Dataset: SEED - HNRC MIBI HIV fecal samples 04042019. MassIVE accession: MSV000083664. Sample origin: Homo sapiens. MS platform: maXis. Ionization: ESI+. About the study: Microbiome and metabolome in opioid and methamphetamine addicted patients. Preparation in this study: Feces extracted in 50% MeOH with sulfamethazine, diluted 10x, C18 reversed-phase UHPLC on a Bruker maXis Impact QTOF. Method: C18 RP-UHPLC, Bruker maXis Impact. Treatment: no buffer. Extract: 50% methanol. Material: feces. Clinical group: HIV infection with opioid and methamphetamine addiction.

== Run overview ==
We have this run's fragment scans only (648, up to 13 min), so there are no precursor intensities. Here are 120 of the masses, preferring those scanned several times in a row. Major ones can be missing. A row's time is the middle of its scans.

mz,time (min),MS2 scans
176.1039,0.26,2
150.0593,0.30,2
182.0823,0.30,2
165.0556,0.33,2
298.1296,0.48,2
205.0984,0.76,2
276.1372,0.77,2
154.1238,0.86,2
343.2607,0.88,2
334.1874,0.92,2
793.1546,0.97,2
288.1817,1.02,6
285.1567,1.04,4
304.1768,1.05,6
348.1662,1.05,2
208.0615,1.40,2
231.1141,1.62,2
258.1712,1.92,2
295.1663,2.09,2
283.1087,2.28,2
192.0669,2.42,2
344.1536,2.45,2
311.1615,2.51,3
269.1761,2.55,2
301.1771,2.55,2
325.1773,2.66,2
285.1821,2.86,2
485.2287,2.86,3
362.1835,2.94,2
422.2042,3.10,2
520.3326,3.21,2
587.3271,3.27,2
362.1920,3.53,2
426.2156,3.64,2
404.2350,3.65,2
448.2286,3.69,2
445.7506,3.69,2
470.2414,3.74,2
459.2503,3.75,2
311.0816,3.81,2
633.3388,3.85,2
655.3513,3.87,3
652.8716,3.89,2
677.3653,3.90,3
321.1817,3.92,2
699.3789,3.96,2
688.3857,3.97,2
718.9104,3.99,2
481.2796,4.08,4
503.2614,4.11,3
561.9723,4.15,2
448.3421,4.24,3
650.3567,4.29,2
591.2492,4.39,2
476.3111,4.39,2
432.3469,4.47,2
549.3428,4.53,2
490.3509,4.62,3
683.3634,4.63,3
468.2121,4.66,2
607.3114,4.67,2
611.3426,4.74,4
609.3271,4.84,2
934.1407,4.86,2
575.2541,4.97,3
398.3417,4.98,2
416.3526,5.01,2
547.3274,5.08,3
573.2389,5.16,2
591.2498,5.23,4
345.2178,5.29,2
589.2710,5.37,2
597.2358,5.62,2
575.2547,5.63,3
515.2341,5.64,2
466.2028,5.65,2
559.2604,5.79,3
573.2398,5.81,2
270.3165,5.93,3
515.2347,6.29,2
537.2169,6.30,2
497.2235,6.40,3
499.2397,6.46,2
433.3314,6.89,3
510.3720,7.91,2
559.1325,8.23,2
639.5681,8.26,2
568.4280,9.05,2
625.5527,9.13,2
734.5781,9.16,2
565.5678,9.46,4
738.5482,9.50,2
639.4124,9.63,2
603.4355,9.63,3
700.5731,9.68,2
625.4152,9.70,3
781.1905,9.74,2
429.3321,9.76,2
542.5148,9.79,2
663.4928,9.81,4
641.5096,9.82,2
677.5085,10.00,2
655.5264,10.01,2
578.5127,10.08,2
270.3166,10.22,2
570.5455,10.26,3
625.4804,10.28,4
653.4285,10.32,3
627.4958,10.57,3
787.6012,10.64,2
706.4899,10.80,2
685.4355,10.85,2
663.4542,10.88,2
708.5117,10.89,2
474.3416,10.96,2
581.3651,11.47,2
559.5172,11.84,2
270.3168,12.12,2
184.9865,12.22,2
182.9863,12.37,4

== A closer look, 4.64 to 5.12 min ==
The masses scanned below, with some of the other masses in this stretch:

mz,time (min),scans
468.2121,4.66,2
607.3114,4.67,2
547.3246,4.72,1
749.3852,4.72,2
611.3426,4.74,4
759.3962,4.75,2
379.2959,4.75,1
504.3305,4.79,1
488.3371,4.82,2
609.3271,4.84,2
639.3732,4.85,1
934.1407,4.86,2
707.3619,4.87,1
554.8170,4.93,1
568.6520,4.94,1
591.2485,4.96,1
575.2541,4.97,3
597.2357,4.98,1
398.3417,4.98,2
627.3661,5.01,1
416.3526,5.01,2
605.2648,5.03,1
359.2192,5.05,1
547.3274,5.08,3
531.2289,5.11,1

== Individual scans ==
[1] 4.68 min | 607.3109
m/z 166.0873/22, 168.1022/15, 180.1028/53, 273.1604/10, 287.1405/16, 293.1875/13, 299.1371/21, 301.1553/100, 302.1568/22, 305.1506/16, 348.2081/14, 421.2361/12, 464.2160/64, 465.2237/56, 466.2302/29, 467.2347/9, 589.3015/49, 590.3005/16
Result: Likely formula C33H42N4O7 ([M+H]+, ion C33H43N4O7+). Likely class: Tetrapyrroles and derivatives.
Peak formulas, by exact mass: 166.0873 = C9H12NO2+; 168.1022 = C9H14NO2+; 180.1028 = C10H14NO2+; 273.1604 = C16H21N2O2+; 287.1405 = C16H19N2O3+; 293.1875 = C16H25N2O3+; 299.1371 = C12H19N4O5+; 348.2081 = C22H26N3O+; 465.2237 = C30H29N2O3+; 589.3015 = C33H41N4O6+ loss of H2O

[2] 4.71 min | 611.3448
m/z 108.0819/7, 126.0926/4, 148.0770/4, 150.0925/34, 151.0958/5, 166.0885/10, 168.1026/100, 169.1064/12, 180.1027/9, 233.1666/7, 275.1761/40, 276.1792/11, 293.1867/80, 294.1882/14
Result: Best ion formula, uncertain: C33H47N4O7+.
Peak formulas, by exact mass: 108.0819 = C7H10N+; 126.0926 = C7H12NO+; 148.0770 = C9H10NO+; 150.0925 = C9H12NO+; 166.0885 = C9H12NO2+; 168.1026 = C9H14NO2+; 180.1027 = C10H14NO2+; 233.1666 = C14H21N2O+

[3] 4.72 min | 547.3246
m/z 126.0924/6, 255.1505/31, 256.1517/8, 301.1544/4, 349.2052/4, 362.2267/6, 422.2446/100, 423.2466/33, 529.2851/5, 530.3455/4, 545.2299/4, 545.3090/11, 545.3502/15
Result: Likely formula C32H42N4O4 ([M+H]+, ion C32H43N4O4+). Likely class: Tetrapyrroles and derivatives.
Peak formulas, by exact mass: 126.0924 = C7H12NO+; 255.1505 = C16H19N2O+; 301.1544 = C17H21N2O3+; 349.2052 = C21H25N4O+; 362.2267 = C23H28N3O+; 422.2446 = C25H32N3O3+

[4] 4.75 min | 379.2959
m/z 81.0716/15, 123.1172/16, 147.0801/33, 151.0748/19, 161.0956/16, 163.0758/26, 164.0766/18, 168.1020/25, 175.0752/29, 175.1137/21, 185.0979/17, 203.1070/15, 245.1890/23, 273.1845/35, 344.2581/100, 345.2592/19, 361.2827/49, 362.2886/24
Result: Best ion formula, uncertain: C22H39N2O3+.
Peak formulas, by exact mass: 81.0716 = C6H9+; 123.1172 = C9H15+; 147.0801 = C10H11O+; 151.0748 = C9H11O2+; 161.0956 = C11H13O+; 163.0758 = C10H11O2+; 168.1020 = C9H14NO2+; 175.0752 = C11H11O2+; 175.1137 = C12H15O+; 185.0979 = C13H13O+; 203.1070 = C13H15O2+; 245.1890 = C12H25N2O3+; 344.2581 = C22H34NO2+ loss of H2O + NH3

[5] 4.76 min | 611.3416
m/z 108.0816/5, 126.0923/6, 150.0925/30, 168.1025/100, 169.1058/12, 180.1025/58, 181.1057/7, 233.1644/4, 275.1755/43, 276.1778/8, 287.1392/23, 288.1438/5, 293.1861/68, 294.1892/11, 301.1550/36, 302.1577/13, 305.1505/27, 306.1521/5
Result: Best ion formula, uncertain: C33H47N4O7+.
Peak formulas, by exact mass: 108.0816 = C7H10N+; 126.0923 = C7H12NO+; 150.0925 = C9H12NO+; 168.1025 = C9H14NO2+; 180.1025 = C10H14NO2+

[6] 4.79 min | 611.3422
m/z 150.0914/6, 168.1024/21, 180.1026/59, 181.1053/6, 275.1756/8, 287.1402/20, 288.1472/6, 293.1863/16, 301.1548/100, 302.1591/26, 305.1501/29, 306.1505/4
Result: Best ion formula, uncertain: C33H47N4O7+. A better scan would help confirm this.
Peak formulas, by exact mass: 150.0914 = C9H12NO+; 168.1024 = C9H14NO2+; 180.1026 = C10H14NO2+; 287.1402 = C16H19N2O3+; 288.1472 = C13H22NO6+

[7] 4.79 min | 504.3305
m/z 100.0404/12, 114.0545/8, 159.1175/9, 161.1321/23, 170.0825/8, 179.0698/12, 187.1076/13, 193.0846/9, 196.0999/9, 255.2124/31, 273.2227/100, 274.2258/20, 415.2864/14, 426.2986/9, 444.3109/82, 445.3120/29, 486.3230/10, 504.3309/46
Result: Likely formula C29H45NO6 ([M+H]+, ion C29H46NO6+). Likely class: Steroids and steroid derivatives.
Ranked candidates for C29H45NO6 [M+H]+: 0.11 CC(=O)OC1CC(C(=O)O)CNC12OC1CC3C4CCC5CC(O)CCC5(C)C4CCC3(C)C1C2C (in silico); 0.89 not listed
Peak formulas, by exact mass: 100.0404 = C4H6NO2+; 114.0545 = C5H8NO2+; 159.1175 = C12H15+; 161.1321 = C12H17+; 170.0825 = C8H12NO3+; 179.0698 = C10H11O3+; 196.0999 = C10H14NO3+; 255.2124 = C19H27+; 273.2227 = C19H29O+; 415.2864 = C26H39O4+ loss of C3H7NO2; 444.3109 = C27H42NO4+ loss of C2H4O2; 486.3230 = C29H44NO5+ loss of H2O; 504.3309 = C29H46NO6+ precursor

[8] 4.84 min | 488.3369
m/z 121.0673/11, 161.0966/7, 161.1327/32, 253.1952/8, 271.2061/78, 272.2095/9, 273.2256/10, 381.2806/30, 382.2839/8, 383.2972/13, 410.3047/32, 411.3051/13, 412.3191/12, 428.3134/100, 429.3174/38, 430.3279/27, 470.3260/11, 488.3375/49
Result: Likely formula C29H45NO5 ([M+H]+, ion C29H46NO5+).

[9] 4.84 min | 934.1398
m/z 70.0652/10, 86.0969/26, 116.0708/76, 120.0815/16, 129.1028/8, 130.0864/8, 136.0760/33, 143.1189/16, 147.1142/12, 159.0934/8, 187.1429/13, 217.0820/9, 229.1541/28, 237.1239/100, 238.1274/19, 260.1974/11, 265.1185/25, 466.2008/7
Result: Low-mass fragments fit 116.0708 C5H10NO2+, 86.0969 C5H12N+, 70.0652 C4H8N+. Commonly read as 86.0969 (leucine or isoleucine immonium), though other structures fit.

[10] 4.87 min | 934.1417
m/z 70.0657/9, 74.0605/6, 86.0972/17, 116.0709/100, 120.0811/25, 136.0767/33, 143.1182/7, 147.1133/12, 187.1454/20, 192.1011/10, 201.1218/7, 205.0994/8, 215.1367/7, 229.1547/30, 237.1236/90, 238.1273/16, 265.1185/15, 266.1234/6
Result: Low-mass fragments fit 116.0709 C5H10NO2+, 86.0972 C5H12N+, 74.0605 C3H8NO+, 70.0657 C4H8N+. Commonly read as 86.0972 (leucine or isoleucine immonium), though other structures fit.

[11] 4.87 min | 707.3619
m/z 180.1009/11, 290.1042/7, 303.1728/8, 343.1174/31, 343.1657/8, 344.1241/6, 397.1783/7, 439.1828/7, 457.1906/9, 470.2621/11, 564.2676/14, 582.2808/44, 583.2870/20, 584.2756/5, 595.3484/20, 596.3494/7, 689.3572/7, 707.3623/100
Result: Neutral losses: H2O to 689.3572.

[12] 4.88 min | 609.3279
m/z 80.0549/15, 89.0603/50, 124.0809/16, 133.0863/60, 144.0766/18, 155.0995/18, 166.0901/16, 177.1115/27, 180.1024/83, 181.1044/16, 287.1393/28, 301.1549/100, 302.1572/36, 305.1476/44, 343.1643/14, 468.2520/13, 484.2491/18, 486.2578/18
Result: Likely formula C33H44N4O7 ([M+H]+, ion C33H45N4O7+). Likely class: Tetrapyrroles and derivatives. A better scan would help confirm this.
Peak formulas, by exact mass: 144.0766 = C5H10N3O2+; 180.1024 = C10H14NO2+; 305.1476 = C11H21N4O6+

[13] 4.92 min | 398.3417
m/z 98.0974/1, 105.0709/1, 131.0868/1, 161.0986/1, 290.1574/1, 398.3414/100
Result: [M+H]+ of C27H43NO; best candidate, uncertain: Solanidine, CC1CCC2C(C)C3C(CC4C5CC=C6CC(O)CCC6(C)C5CCC43C)N2C1. Likely class: Steroids and steroid derivatives.
Ranked candidates for C27H43NO [M+H]+: 0.63 Solanidine, CC1CCC2C(C)C3C(CC4C5CC=C6CC(O)CCC6(C)C5CCC43C)N2C1; 0.21 CC1CCC2C(C)C3C(CC4C5CCC6=CC(O)CCC6(C)C5CCC43C)N2C1; 0.16 not listed
Peak formulas, by exact mass: 98.0974 = C6H12N+; 105.0709 = C8H9+; 131.0868 = C10H11+; 161.0986 = C11H13O+; 398.3414 = C27H44NO+ precursor

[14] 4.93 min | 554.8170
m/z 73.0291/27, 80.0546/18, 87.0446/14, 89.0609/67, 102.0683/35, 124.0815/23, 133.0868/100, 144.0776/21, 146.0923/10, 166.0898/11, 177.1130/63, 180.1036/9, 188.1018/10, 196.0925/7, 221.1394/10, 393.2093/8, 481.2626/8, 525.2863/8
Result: Low-mass fragments fit 89.0609 C4H9O2+, 87.0446 C4H7O2+, 73.0291 C3H5O2+. Commonly read as 89.0609 (polyethylene glycol unit), though other structures fit.

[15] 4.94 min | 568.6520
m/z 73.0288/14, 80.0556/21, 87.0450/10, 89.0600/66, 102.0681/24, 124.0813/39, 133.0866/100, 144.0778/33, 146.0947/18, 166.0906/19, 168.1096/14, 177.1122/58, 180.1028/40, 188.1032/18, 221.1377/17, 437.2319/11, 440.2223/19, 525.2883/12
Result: Low-mass fragments fit 89.0600 C4H9O2+, 87.0450 C4H7O2+, 73.0288 C3H5O2+. Commonly read as 89.0600 (polyethylene glycol unit), though other structures fit.

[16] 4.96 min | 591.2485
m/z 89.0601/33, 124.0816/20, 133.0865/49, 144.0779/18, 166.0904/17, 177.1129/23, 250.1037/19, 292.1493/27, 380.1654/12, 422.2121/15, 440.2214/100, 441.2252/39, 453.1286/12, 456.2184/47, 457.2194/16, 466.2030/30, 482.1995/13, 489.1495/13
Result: Best ion formula, uncertain: C33H36FN2O7+.
Ranked candidates for C33H35FN2O7 [M+H]+: 0.15 CC(C)c1c(C(=O)Nc2ccc(O)cc2O)c(-c2ccccc2)c(-c2ccc(F)cc2)n1CCC(O)CC(O)CC(=O)O; 0.85 not listed
Peak formulas, by exact mass: 250.1037 = C17H13FN+; 489.1495 = C27H22FN2O6+

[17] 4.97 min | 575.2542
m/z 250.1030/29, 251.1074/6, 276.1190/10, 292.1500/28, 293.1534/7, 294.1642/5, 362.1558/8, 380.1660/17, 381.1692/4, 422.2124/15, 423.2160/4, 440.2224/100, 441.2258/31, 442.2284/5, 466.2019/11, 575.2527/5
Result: Level 3: C33H35FN2O6 | [M+H]+ | para-Hydroxyatorvastatin or isomer | CC(C)c1c(C(=O)Nc2ccc(O)cc2)c(-c2ccccc2)c(-c2ccc(F)cc2)n1CCC(O)CC(O)CC(=O)O The isomer ortho-Hydroxyatorvastatin (CC(C)c1c(C(=O)Nc2ccccc2O)c(-c2ccccc2)c(-c2ccc(F)cc2)n1CCC(O)CC(O)CC(=O)O) fits about as well.
Peak formulas, by exact mass: 250.1030 = C17H13FN+; 276.1190 = C19H15FN+; 292.1500 = C20H19FN+; 575.2527 = C33H36FN2O6+ precursor

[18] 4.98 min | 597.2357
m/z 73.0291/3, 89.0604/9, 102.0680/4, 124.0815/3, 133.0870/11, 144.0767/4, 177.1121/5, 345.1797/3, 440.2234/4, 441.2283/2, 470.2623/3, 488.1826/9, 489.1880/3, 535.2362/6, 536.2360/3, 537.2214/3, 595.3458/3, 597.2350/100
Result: Elutes with scan 17, and together they fit one molecule, C33H35FN2O6, as [M+H]+ there and [M+Na]+ here. [M+Na]+ of C33H35FN2O6, probably para-Hydroxyatorvastatin, CC(C)c1c(C(=O)Nc2ccc(O)cc2)c(-c2ccccc2)c(-c2ccc(F)cc2)n1CCC(O)CC(O)CC(=O)O. Likely class: Pyrroles. Another ion of the same compound would help confirm this.
Peak formulas, by exact mass: 73.0291 = C3H5O2+; 597.2350 = C33H35FN2NaO6+ precursor

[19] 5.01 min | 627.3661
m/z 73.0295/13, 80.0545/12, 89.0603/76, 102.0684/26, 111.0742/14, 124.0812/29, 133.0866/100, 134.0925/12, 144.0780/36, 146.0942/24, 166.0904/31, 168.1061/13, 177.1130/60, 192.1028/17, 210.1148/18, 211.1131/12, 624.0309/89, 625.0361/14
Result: Low-mass fragments fit 89.0603 C4H9O2+, 73.0295 C3H5O2+. Commonly read as 89.0603 (polyethylene glycol unit), though other structures fit.

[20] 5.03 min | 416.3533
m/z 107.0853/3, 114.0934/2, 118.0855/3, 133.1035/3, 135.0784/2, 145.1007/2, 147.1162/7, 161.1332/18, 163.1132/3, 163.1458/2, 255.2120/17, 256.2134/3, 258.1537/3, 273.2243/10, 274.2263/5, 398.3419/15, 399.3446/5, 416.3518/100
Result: Formula C27H45NO2, ion [M+H]+. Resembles Tomatidine (C1NC2(CCC1C)OC1CC3C4CCC5CC(O)CCC5(C)C4CCC3(C)C1C2C) but not peak for peak; possibly an isomer.
Peak formulas, by exact mass: 107.0853 = C8H11+; 114.0934 = C6H12NO+; 145.1007 = C11H13+; 147.1162 = C11H15+; 161.1332 = C12H17+; 255.2120 = C19H27+; 273.2243 = C19H29O+; 398.3419 = C27H44NO+ loss of H2O; 416.3518 = C27H46NO2+ precursor

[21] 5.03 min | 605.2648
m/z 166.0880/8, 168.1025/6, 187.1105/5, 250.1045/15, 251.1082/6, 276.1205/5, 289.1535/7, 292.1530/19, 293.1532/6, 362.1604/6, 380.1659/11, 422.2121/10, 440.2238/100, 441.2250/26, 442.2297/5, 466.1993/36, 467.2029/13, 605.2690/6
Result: [M+H]+ of C34H37FN2O7; a weak lead is COc1cc(O)ccc1NC(=O)c1c(-c2ccccc2)c(-c2ccc(F)cc2)n(CCC(O)CC(O)CC(=O)O)c1C(C)C or something close to it. A better scan would help confirm this.
Ranked candidates for C34H37FN2O7 [M+H]+: 0.14 COc1cc(O)ccc1NC(=O)c1c(-c2ccccc2)c(-c2ccc(F)cc2)n(CCC(O)CC(O)CC(=O)O)c1C(C)C; 0.03 COc1ccc(NC(=O)c2c(-c3ccccc3)c(-c3ccc(F)cc3)n(CCC(O)CC(O)CC(=O)O)c2C(C)C)c(O)c1 (in silico); 0.83 not listed
Peak formulas, by exact mass: 187.1105 = C8H15N2O3+; 250.1045 = C17H13FN+; 276.1205 = C19H15FN+; 292.1530 = C20H19FN+; 605.2690 = C34H38FN2O7+ precursor

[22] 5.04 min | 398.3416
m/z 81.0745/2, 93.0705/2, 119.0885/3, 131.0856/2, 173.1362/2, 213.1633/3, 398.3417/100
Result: Best ion formula, uncertain: C27H44NO+.

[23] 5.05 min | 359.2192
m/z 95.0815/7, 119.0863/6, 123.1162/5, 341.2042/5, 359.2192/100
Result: Composition C20H32NaO4+; not identified further. A better scan would help confirm this.

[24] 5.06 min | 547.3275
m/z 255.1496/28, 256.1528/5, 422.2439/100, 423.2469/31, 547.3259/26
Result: Likely formula C32H42N4O4 ([M+H]+, ion C32H43N4O4+). Likely class: Tetrapyrroles and derivatives.
Peak formulas, by exact mass: 255.1496 = C16H19N2O+; 422.2439 = C25H32N3O3+; 547.3259 = C32H43N4O4+ precursor

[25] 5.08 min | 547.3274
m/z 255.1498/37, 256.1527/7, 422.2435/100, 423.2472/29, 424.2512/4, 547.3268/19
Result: Likely formula C32H42N4O4 ([M+H]+, ion C32H43N4O4+). Likely class: Tetrapyrroles and derivatives.
Peak formulas, by exact mass: 255.1498 = C16H19N2O+; 422.2435 = C25H32N3O3+; 547.3268 = C32H43N4O4+ precursor

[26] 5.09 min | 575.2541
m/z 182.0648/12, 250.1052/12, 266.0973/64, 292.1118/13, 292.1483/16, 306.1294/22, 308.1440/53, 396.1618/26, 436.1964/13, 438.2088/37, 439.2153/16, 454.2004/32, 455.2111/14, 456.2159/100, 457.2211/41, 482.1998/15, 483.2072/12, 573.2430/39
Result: Appears at about the same time as scan 18, and the two masses fit one molecule, C33H35FN2O6, as [M+Na]+ there and [M+H]+ here. That would make the ion C33H36FN2O6+.
Peak formulas, by exact mass: 250.1052 = C17H13FN+; 454.2004 = C29H28NO4+; 456.2159 = C29H30NO4+

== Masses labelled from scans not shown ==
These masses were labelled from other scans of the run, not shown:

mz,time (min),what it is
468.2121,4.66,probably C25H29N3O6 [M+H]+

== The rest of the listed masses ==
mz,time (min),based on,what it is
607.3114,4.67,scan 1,probably C33H42N4O7 [M+H]+
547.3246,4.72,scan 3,probably C32H42N4O4 [M+H]+
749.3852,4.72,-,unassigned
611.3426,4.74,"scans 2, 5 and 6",tentatively C33H47N4O7+
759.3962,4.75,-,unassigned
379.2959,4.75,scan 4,tentatively C22H39N2O3+
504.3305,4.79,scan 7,probably C29H45NO6 [M+H]+
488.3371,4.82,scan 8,probably C29H45NO5 [M+H]+
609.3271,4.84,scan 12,probably C33H44N4O7 [M+H]+
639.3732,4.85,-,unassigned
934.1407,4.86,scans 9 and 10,unassigned
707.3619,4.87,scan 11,unassigned
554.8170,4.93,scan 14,unassigned
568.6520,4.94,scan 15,unassigned
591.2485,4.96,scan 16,tentatively C33H36FN2O7+
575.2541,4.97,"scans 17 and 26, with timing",probably [M+H]+ of the molecule that gives 597.2357 (likely para-Hydroxyatorvastatin)
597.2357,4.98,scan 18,"likely para-Hydroxyatorvastatin, C33H35FN2O6 [M+Na]+"
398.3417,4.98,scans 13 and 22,"tentatively Solanidine, C27H43NO [M+H]+"
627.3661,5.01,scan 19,unassigned
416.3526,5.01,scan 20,"tentatively Tomatidine or an isomer, C27H45NO2 [M+H]+"
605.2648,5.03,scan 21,"tentatively COc1cc(O)ccc1NC(=O)c1c(-c2ccccc2)c(-c2ccc(F)cc2)n(CCC(O)CC(O)CC(=O)O)c1C(C)C or an isomer, C34H37FN2O7 [M+H]+"
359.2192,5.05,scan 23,probably C20H32NaO4+
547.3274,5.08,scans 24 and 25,probably C32H42N4O4 [M+H]+
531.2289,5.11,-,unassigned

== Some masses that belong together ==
- At 4.98 min, 2 masses probably come from one molecule, likely para-Hydroxyatorvastatin (C33H35FN2O6): 597.2357 [M+Na]+ and 575.2541 [M+H]+.